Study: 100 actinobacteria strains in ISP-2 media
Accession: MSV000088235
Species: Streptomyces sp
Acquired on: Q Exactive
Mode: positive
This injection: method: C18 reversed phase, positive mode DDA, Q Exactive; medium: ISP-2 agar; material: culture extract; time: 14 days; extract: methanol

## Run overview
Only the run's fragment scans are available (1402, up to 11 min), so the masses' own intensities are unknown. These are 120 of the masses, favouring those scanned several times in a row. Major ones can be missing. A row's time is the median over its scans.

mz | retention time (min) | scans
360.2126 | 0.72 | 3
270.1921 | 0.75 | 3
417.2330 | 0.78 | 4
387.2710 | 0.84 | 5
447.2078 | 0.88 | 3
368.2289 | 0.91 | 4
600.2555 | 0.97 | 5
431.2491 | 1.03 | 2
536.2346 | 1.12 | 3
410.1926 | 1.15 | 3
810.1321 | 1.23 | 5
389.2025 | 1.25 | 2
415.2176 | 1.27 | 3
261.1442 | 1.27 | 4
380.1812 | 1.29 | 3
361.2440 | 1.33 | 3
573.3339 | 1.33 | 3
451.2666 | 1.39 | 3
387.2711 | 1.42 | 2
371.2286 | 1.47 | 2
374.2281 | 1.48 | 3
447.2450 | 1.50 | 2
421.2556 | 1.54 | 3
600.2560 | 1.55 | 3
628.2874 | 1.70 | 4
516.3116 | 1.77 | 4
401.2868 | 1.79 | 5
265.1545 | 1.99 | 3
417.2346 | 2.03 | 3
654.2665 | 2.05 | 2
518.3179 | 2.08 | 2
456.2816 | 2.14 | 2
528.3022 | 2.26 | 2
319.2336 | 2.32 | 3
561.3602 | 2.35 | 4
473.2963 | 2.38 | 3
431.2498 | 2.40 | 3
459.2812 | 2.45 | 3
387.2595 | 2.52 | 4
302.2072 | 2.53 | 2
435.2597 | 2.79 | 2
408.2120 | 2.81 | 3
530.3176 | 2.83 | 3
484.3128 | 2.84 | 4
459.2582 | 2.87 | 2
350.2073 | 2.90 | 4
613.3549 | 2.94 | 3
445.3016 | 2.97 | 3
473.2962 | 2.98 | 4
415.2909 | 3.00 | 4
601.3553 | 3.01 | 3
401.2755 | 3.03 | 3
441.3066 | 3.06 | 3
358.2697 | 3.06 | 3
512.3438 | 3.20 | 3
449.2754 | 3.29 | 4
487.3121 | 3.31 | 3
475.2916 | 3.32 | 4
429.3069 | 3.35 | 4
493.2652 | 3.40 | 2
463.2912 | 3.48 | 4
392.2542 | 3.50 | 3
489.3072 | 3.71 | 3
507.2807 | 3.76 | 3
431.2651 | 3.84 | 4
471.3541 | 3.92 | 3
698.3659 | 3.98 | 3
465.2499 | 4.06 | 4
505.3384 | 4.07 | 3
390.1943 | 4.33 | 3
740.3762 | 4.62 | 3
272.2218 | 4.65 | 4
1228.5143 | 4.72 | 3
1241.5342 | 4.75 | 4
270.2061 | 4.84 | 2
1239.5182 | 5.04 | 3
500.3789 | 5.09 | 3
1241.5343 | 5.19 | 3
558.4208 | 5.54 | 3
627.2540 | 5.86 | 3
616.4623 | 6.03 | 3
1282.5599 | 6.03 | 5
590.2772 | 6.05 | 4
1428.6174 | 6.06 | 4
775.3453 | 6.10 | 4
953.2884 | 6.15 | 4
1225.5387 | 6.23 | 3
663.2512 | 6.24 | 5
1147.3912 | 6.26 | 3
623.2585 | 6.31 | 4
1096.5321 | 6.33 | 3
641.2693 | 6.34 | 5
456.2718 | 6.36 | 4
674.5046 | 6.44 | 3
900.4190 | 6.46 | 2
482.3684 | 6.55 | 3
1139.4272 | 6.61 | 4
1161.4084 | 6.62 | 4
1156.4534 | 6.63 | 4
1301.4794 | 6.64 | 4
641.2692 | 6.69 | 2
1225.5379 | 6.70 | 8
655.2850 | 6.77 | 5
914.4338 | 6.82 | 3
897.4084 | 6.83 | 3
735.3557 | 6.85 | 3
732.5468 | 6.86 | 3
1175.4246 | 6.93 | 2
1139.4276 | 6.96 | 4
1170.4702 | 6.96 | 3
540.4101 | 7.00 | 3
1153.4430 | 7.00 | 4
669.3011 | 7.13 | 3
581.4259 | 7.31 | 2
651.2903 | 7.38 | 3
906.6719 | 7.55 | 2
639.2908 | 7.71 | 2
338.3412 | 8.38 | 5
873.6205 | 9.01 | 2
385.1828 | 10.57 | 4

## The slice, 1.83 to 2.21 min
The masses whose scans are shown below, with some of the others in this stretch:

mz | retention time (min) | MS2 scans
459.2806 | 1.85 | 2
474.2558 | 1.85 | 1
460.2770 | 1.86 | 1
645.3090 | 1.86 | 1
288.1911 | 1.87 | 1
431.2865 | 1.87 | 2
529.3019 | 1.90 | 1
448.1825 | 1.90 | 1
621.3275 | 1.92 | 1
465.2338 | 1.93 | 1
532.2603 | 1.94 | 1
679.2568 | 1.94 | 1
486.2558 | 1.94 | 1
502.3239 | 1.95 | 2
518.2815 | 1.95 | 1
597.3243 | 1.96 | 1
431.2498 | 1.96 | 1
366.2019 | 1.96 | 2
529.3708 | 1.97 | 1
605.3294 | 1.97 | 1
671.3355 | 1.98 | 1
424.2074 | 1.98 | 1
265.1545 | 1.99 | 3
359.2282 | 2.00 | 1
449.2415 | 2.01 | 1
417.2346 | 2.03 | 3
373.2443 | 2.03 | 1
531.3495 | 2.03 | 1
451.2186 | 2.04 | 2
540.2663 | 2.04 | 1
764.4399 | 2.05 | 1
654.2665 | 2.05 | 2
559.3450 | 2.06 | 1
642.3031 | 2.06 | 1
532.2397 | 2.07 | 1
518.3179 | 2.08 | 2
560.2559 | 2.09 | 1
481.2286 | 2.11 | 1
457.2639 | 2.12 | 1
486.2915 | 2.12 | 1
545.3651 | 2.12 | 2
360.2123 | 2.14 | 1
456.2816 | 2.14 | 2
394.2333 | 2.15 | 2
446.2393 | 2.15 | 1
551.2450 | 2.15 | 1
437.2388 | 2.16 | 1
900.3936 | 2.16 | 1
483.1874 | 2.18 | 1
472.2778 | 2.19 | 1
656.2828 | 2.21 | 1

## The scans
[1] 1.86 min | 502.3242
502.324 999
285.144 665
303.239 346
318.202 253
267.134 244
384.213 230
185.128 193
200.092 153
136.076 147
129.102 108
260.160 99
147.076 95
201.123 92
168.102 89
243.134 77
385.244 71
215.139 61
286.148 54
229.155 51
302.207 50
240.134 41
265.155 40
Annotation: Ion C23H44N5O7+, likely [M+H]+ of C23H43N5O7; structure open. (p = 0.93).
Annotated peaks: 502.324 precursor; 385.244 C18H33N4O5+; 384.213 C18H30N3O6+; 318.202 C14H28N3O5+; 303.239 C14H31N4O3+; 302.207 C14H28N3O4+; 285.144 C13H21N2O5+; 267.134 C13H19N2O4+; 265.155 C14H21N2O3+; 260.160 C11H22N3O4+; 243.134 C11H19N2O4+; 240.134 C11H18N3O3+; 229.155 C11H21N2O3+; 215.139 C10H19N2O3+; 201.123 C9H17N2O3+; 200.092 C9H14NO4+; 185.128 C9H17N2O2+; 168.102 C9H14NO2+; 147.076 C5H11N2O3+; 136.076 C8H10NO+; 129.102 C6H13N2O+

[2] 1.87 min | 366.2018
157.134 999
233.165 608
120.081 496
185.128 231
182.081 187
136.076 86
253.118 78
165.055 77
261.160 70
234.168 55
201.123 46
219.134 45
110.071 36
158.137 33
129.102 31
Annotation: [M+H]+ of C18H27N3O5; a weak lead is Leu-Ser-Phe, CC(C)CC(N)C(=O)NC(CO)C(=O)NC(Cc1ccccc1)C(=O)O or something close to it. (p = 0.51). Class: Polypeptides.
Annotated peaks: 261.160 C15H21N2O2+; 253.118 C12H17N2O4+; 233.165 C14H21N2O+; 219.134 C9H19N2O4+; 201.123 C9H17N2O3+; 185.128 C9H17N2O2+; 182.081 C9H12NO3+; 165.055 C9H9O3+; 157.134 C8H17N2O+; 136.076 C8H10NO+; 120.081 C8H10N+

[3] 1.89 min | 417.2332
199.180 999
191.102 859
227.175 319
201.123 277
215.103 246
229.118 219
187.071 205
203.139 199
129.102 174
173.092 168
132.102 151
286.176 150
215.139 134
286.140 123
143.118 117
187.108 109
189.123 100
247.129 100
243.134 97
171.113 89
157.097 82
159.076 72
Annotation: Ion C18H33N4O7+, likely [M+H]+ of C18H32N4O7; structure open. (p = 0.97).
Annotated peaks: 286.176 C13H24N3O4+; 286.140 C12H20N3O5+; 247.129 C10H19N2O5+; 243.134 C11H19N2O4+; 229.118 C10H17N2O4+; 227.175 C12H23N2O2+; 215.139 C10H19N2O3+; 215.103 C9H15N2O4+; 203.139 C9H19N2O3+; 201.123 C9H17N2O3+; 199.180 C11H23N2O+; 191.102 C7H15N2O4+; 189.123 C8H17N2O3+; 187.108 C8H15N2O3+; 187.071 C7H11N2O4+; 173.092 C7H13N2O3+; 171.113 C8H15N2O2+; 159.076 C6H11N2O3+; 157.097 C7H13N2O2+; 143.118 C7H15N2O+; 132.102 C6H14NO2+; 129.102 C6H13N2O+

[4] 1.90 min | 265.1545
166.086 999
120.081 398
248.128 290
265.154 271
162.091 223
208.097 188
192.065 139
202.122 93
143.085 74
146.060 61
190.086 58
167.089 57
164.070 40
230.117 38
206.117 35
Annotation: Ion formula C14H21N2O3+; adduct and structure open. (p = 1.00).
Annotated peaks: 265.154 precursor; 248.128 C14H18NO3+; 208.097 C11H14NO3+; 202.122 C13H16NO+; 192.065 C10H10NO3+; 190.086 C11H12NO2+; 166.086 C9H12NO2+; 162.091 C10H12NO+; 146.060 C9H8NO+; 143.085 C11H11+; 120.081 C8H10N+

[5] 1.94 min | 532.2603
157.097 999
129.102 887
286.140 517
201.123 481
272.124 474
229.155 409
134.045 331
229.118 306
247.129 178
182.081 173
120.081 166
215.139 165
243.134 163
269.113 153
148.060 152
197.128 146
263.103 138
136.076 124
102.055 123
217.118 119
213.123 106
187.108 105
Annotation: Ion formula probably C22H38N5O10+. (p = 0.57).
Candidates for C22H37N5O10 [M+H]+, with the chance of each: O=C(O)CN(CCN(CC(=O)O)CC(=O)N1CCOCC1)CCN(CC(=O)O)CC(=O)N1CCOCC1 20%; other 80%
Annotated peaks: 286.140 C12H20N3O5+; 272.124 C11H18N3O5+; 269.113 C12H17N2O5+; 263.103 C13H15N2O4+; 247.129 C10H19N2O5+; 243.134 C11H19N2O4+; 229.155 C11H21N2O3+; 229.118 C10H17N2O4+; 217.118 C9H17N2O4+; 215.139 C10H19N2O3+; 213.123 C10H17N2O3+; 201.123 C9H17N2O3+; 197.128 C10H17N2O2+; 187.108 C8H15N2O3+; 182.081 C9H12NO3+; 157.097 C7H13N2O2+; 148.060 C5H10NO4+; 136.076 C8H10NO+; 134.045 C4H8NO4+; 129.102 C6H13N2O+; 120.081 C8H10N+; 102.055 C4H8NO2+

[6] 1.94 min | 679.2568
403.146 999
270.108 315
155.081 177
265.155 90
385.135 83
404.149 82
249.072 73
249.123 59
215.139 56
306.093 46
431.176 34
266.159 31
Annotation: Ion formula probably C27H40N6NaO13+. This ion alone may not settle the call. (p = 0.57).
Annotated peaks: 270.108 C11H16N3O5+; 265.155 C14H21N2O3+; 249.123 C13H17N2O3+; 215.139 C10H19N2O3+; 155.081 C7H11N2O2+

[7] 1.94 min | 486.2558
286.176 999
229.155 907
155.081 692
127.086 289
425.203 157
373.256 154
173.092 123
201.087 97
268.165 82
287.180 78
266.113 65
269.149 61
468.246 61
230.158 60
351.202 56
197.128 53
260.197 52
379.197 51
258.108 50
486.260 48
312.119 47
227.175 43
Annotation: Ion C21H36N5O8+, likely [M+H]+ of C21H35N5O8; structure open. (p = 0.99).
Annotated peaks: 486.260 precursor; 468.246 C21H34N5O7+; 425.203 C19H29N4O7+; 379.197 C18H27N4O5+; 312.119 C13H18N3O6+; 286.176 C13H24N3O4+; 269.149 C13H21N2O4+; 268.165 C13H22N3O3+; 266.113 C12H16N3O4+; 260.197 C12H26N3O3+; 258.108 C10H16N3O5+; 229.155 C11H21N2O3+; 227.175 C12H23N2O2+; 201.087 C8H13N2O4+; 197.128 C10H17N2O2+; 173.092 C7H13N2O3+; 155.081 C7H11N2O2+; 127.086 C6H11N2O+

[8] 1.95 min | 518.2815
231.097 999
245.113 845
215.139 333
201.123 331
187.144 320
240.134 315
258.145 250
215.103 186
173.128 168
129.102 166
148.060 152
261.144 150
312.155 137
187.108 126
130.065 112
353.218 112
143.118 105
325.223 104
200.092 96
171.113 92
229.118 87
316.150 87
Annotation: Ion formula probably C22H40N5O9+. (p = 0.57).
Annotated peaks: 316.150 C13H22N3O6+; 312.155 C14H22N3O5+; 261.144 C11H21N2O5+; 258.145 C11H20N3O4+; 245.113 C10H17N2O5+; 240.134 C11H18N3O3+; 231.097 C9H15N2O5+; 229.118 C10H17N2O4+; 215.139 C10H19N2O3+; 215.103 C9H15N2O4+; 201.123 C9H17N2O3+; 200.092 C9H14NO4+; 187.144 C9H19N2O2+; 187.108 C8H15N2O3+; 173.128 C8H17N2O2+; 171.113 C8H15N2O2+; 148.060 C5H10NO4+; 143.118 C7H15N2O+; 130.065 C9H8N+; 129.102 C6H13N2O+

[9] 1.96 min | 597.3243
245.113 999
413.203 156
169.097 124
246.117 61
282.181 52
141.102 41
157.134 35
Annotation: No formula scored well. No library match.

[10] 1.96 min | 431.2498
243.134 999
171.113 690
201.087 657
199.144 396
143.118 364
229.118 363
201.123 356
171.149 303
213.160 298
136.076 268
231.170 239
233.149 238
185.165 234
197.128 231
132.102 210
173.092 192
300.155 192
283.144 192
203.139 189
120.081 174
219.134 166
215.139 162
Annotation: Ion C19H35N4O7+, likely [M+H]+ of C19H34N4O7; structure open. (p = 0.92).
Annotated peaks: 300.155 C13H22N3O5+; 283.144 C17H19N2O2+; 243.134 C11H19N2O4+; 233.149 C10H21N2O4+; 231.170 C11H23N2O3+; 229.118 C10H17N2O4+; 219.134 C9H19N2O4+; 215.139 C10H19N2O3+; 213.160 C11H21N2O2+; 203.139 C9H19N2O3+; 201.123 C9H17N2O3+; 201.087 C8H13N2O4+; 199.144 C10H19N2O2+; 197.128 C10H17N2O2+; 185.165 C10H21N2O+; 173.092 C7H13N2O3+; 171.149 C9H19N2O+; 171.113 C8H15N2O2+; 143.118 C7H15N2O+; 136.076 C8H10NO+; 132.102 C6H14NO2+; 120.081 C8H10N+

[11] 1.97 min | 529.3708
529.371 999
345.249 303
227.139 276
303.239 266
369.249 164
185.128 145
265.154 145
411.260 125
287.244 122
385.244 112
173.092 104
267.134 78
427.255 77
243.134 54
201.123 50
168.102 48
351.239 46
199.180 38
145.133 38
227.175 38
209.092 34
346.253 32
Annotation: Ion C25H49N6O6+, likely [M+H]+ of C25H48N6O6; structure open. (p = 0.97).
Candidates for C25H48N6O6 [M+H]+, with the chance of each: CC(=O)NCCCCCNC(=O)CCC(=O)NCCCCCNC(=O)CCC(=O)N(O)CCCCCN (in silico) 5%; CC(=O)NCCCCCNC(=O)CCC(=O)N(O)CCCCCNC(=O)CCC(=O)NCCCCCN (in silico) 4%; CC(=O)NCCCCCNC(=O)CCC(=O)NCCCCCNC(=O)CCC(=O)NCCCCCNO 3%; other 88%
Annotated peaks: 529.371 precursor; 427.255 C20H35N4O6+; 411.260 C20H35N4O5+; 385.244 C18H33N4O5+; 369.249 C18H33N4O4+; 351.239 C18H31N4O3+; 345.249 C16H33N4O4+; 303.239 C14H31N4O3+; 287.244 C14H31N4O2+; 267.134 C13H19N2O4+; 265.154 C14H21N2O3+; 243.134 C11H19N2O4+; 227.175 C12H23N2O2+; 227.139 C11H19N2O3+; 209.092 C10H13N2O3+; 201.123 C9H17N2O3+; 199.180 C11H23N2O+; 185.128 C9H17N2O2+; 173.092 C7H13N2O3+; 168.102 C9H14NO2+; 145.133 C7H17N2O+

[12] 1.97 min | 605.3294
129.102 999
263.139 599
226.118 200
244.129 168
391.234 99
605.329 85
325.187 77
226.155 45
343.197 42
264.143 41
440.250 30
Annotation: Ion C29H45N6O8+, likely [M+H]+ of C29H44N6O8; structure open. (p = 1.00).
Annotated peaks: 605.329 precursor; 343.197 C15H27N4O5+; 263.139 C14H19N2O3+; 244.129 C10H18N3O4+; 226.155 C11H20N3O2+; 226.118 C10H16N3O3+; 129.102 C6H13N2O+

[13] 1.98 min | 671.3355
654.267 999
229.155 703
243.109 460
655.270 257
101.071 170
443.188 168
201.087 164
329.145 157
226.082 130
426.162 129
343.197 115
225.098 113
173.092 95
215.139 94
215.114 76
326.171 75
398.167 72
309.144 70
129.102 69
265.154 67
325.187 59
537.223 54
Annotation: Small ions: 173.092 C7H13N2O3+, 101.071 C4H9N2O+. No formula scored well. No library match.

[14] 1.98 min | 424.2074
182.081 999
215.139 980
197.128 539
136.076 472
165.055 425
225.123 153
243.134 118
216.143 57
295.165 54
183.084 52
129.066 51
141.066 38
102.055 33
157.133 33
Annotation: [M+H]+ of C20H29N3O7; a weak lead is Glu-Leu-Tyr, CC(C)CC(NC(=O)C(N)CCC(=O)O)C(=O)NC(Cc1ccc(O)cc1)C(=O)O or something close to it. (p = 0.52).
Candidates for C20H29N3O7 [M+H]+, with the chance of each: Glu-Leu-Tyr, CC(C)CC(NC(=O)C(N)CCC(=O)O)C(=O)NC(Cc1ccc(O)cc1)C(=O)O 8%; Glu-Ile-Tyr, CCC(C)C(NC(=O)C(N)CCC(=O)O)C(=O)NC(Cc1ccc(O)cc1)C(=O)O 5%; other 87%
Annotated peaks: 295.165 C15H23N2O4+; 243.134 C11H19N2O4+; 225.123 C11H17N2O3+; 215.139 C10H19N2O3+; 197.128 C10H17N2O2+; 182.081 C9H12NO3+; 165.055 C9H9O3+; 136.076 C8H10NO+; 129.066 C5H9N2O2+

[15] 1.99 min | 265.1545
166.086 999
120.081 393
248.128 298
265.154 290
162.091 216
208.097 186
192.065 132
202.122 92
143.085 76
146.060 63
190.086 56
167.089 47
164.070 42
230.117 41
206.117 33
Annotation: Ion formula C14H21N2O3+; adduct and structure open. (p = 0.99).
Annotated peaks: 265.154 precursor; 248.128 C14H18NO3+; 230.117 C14H16NO2+; 208.097 C11H14NO3+; 202.122 C13H16NO+; 192.065 C10H10NO3+; 190.086 C11H12NO2+; 166.086 C9H12NO2+; 164.070 C9H10NO2+; 162.091 C10H12NO+; 146.060 C9H8NO+; 143.085 C11H11+; 120.081 C8H10N+

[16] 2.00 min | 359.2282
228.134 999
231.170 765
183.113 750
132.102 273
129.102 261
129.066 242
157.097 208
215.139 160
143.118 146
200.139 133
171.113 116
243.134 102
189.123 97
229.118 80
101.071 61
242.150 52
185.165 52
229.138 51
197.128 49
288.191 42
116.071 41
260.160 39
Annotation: Ion C16H31N4O5+, likely [M+H]+ of C16H30N4O5; structure open. (p = 0.94).
Annotated peaks: 288.191 C13H26N3O4+; 243.134 C11H19N2O4+; 242.150 C11H20N3O3+; 231.170 C11H23N2O3+; 229.118 C10H17N2O4+; 228.134 C10H18N3O3+; 215.139 C10H19N2O3+; 200.139 C9H18N3O2+; 197.128 C10H17N2O2+; 189.123 C8H17N2O3+; 185.165 C10H21N2O+; 183.113 C9H15N2O2+; 171.113 C8H15N2O2+; 157.097 C7H13N2O2+; 143.118 C7H15N2O+; 132.102 C6H14NO2+; 129.102 C6H13N2O+; 129.066 C5H9N2O2+; 116.071 C5H10NO2+; 101.071 C4H9N2O+

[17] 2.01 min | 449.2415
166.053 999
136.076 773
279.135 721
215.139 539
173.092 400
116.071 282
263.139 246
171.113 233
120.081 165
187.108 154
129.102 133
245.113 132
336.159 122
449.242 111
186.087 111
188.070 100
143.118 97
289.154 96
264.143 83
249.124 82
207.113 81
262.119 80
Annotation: Small ions: 173.092 C7H13N2O3+, 120.081 C8H10N+, 116.071 C5H10NO2+. Often a marker: 120.081 (phenylalanine immonium); isomers are possible. No formula scored well. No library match.

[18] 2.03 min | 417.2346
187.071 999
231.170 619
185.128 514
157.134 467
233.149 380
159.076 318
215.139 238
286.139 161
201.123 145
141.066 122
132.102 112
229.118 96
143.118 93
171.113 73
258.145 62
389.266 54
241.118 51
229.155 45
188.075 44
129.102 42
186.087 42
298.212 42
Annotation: Ion C18H33N4O7+, likely [M+H]+ of C18H32N4O7; structure open. (p = 0.97).
Annotated peaks: 298.212 C15H28N3O3+; 286.139 C12H20N3O5+; 258.145 C11H20N3O4+; 241.118 C11H17N2O4+; 233.149 C10H21N2O4+; 231.170 C11H23N2O3+; 229.155 C11H21N2O3+; 229.118 C10H17N2O4+; 215.139 C10H19N2O3+; 201.123 C9H17N2O3+; 187.071 C7H11N2O4+; 186.087 C7H12N3O3+; 185.128 C9H17N2O2+; 171.113 C8H15N2O2+; 159.076 C6H11N2O3+; 157.134 C8H17N2O+; 143.118 C7H15N2O+; 141.066 C6H9N2O2+; 132.102 C6H14NO2+; 129.102 C6H13N2O+

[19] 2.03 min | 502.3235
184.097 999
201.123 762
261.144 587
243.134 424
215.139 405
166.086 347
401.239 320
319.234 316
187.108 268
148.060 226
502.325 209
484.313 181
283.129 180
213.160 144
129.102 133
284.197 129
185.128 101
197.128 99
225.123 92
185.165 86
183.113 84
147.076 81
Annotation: [M+H]+ of C23H43N5O7; a weak lead is NCCCCCN(O)C(=O)CCC(=O)NCCCCCN(O)C(=O)CCC(=O)NCCCCC=O or something close to it. (p = 0.51).
Candidates for C23H43N5O7 [M+H]+, with the chance of each: NCCCCCN(O)C(=O)CCC(=O)NCCCCCN(O)C(=O)CCC(=O)NCCCCC=O 29%; other 71%
Annotated peaks: 502.325 precursor; 484.313 C23H42N5O6+; 401.239 C18H33N4O6+; 319.234 C14H31N4O4+; 284.197 C14H26N3O3+; 283.129 C13H19N2O5+; 261.144 C11H21N2O5+; 243.134 C11H19N2O4+; 225.123 C11H17N2O3+; 215.139 C10H19N2O3+; 213.160 C11H21N2O2+; 201.123 C9H17N2O3+; 197.128 C10H17N2O2+; 187.108 C8H15N2O3+; 185.165 C10H21N2O+; 185.128 C9H17N2O2+; 184.097 C9H14NO3+; 183.113 C9H15N2O2+; 166.086 C9H12NO2+; 148.060 C5H10NO4+; 147.076 C5H11N2O3+; 129.102 C6H13N2O+

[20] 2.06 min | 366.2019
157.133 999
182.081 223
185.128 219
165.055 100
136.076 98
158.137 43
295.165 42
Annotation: Ion C18H28N3O5+, likely [M+H]+ of C18H27N3O5; structure open. (p = 0.99).
Candidates for C18H27N3O5 [M+H]+, with the chance of each: Ile-Ala-Tyr, CCC(C)C(N)C(=O)NC(C)C(=O)NC(Cc1ccc(O)cc1)C(=O)O 7%; Leu-Ala-Tyr, CC(C)CC(N)C(=O)NC(C)C(=O)NC(Cc1ccc(O)cc1)C(=O)O 6%; other 87%
Annotated peaks: 295.165 C15H23N2O4+; 185.128 C9H17N2O2+; 182.081 C9H12NO3+; 165.055 C9H9O3+; 157.133 C8H17N2O+; 136.076 C8H10NO+

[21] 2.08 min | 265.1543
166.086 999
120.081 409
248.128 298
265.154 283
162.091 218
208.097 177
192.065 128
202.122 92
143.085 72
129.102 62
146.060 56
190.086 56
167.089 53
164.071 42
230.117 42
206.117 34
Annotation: Ion formula C14H21N2O3+; adduct and structure open. (p = 0.98).
Annotated peaks: 265.154 precursor; 248.128 C14H18NO3+; 230.117 C14H16NO2+; 208.097 C11H14NO3+; 202.122 C13H16NO+; 192.065 C10H10NO3+; 190.086 C11H12NO2+; 166.086 C9H12NO2+; 164.071 C9H10NO2+; 162.091 C10H12NO+; 146.060 C9H8NO+; 143.085 C11H11+; 129.102 C6H13N2O+; 120.081 C8H10N+

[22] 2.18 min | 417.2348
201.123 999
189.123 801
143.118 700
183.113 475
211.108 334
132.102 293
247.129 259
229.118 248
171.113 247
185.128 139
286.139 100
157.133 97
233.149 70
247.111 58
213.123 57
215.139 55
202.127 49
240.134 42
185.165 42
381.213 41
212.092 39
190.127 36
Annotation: Ion formula probably C18H33N4O7+. (p = 0.59).
Annotated peaks: 381.213 C18H29N4O5+; 286.139 C12H20N3O5+; 247.129 C10H19N2O5+; 240.134 C11H18N3O3+; 233.149 C10H21N2O4+; 229.118 C10H17N2O4+; 215.139 C10H19N2O3+; 213.123 C10H17N2O3+; 211.108 C10H15N2O3+; 201.123 C9H17N2O3+; 189.123 C8H17N2O3+; 185.165 C10H21N2O+; 185.128 C9H17N2O2+; 183.113 C9H15N2O2+; 171.113 C8H15N2O2+; 157.133 C8H17N2O+; 143.118 C7H15N2O+; 132.102 C6H14NO2+

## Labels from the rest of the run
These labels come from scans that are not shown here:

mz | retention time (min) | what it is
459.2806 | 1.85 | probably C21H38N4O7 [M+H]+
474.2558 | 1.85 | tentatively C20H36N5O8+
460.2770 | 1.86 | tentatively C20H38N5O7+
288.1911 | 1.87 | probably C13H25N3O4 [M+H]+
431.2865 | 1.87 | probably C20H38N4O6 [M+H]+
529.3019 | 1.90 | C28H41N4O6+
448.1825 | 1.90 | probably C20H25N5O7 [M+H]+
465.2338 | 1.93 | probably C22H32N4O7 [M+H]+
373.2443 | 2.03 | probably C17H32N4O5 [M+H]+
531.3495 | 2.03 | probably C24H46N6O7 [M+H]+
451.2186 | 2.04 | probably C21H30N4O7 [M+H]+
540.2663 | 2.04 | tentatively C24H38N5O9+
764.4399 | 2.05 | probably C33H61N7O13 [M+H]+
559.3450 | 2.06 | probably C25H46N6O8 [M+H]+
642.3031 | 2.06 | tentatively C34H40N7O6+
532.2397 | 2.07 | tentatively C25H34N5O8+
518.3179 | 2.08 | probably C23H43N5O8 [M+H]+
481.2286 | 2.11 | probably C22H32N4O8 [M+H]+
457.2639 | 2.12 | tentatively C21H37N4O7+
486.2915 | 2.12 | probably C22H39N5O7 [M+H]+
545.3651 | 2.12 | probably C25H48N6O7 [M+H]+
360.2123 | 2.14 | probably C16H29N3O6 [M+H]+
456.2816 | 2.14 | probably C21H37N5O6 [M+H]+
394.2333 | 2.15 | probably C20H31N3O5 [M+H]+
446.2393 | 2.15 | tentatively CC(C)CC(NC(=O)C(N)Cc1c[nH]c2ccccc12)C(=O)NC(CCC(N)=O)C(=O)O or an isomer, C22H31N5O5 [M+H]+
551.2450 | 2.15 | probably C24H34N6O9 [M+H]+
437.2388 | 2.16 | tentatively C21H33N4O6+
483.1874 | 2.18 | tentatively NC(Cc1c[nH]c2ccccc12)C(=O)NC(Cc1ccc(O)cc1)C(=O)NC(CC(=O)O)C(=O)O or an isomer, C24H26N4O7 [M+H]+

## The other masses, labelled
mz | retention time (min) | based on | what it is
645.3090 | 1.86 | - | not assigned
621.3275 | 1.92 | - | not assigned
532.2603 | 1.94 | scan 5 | tentatively C22H38N5O10+
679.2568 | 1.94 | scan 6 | tentatively C27H40N6NaO13+
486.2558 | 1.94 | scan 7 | probably C21H35N5O8 [M+H]+
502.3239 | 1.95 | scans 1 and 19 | tentatively NCCCCCN(O)C(=O)CCC(=O)NCCCCCN(O)C(=O)CCC(=O)NCCCCC=O or an isomer, C23H43N5O7 [M+H]+
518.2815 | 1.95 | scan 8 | tentatively C22H40N5O9+
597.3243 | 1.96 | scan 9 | not assigned
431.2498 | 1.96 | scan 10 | probably C19H34N4O7 [M+H]+
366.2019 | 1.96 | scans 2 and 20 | tentatively Leu-Ser-Phe or an isomer, C18H27N3O5 [M+H]+
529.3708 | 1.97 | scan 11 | probably C25H48N6O6 [M+H]+
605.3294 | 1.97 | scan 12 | probably C29H44N6O8 [M+H]+
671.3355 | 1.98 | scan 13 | not assigned
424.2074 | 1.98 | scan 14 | tentatively Glu-Leu-Tyr or an isomer, C20H29N3O7 [M+H]+
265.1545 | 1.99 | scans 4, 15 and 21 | C14H21N2O3+
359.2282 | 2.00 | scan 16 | probably C16H30N4O5 [M+H]+
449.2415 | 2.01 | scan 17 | not assigned
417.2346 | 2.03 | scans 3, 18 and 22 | probably C18H32N4O7 [M+H]+
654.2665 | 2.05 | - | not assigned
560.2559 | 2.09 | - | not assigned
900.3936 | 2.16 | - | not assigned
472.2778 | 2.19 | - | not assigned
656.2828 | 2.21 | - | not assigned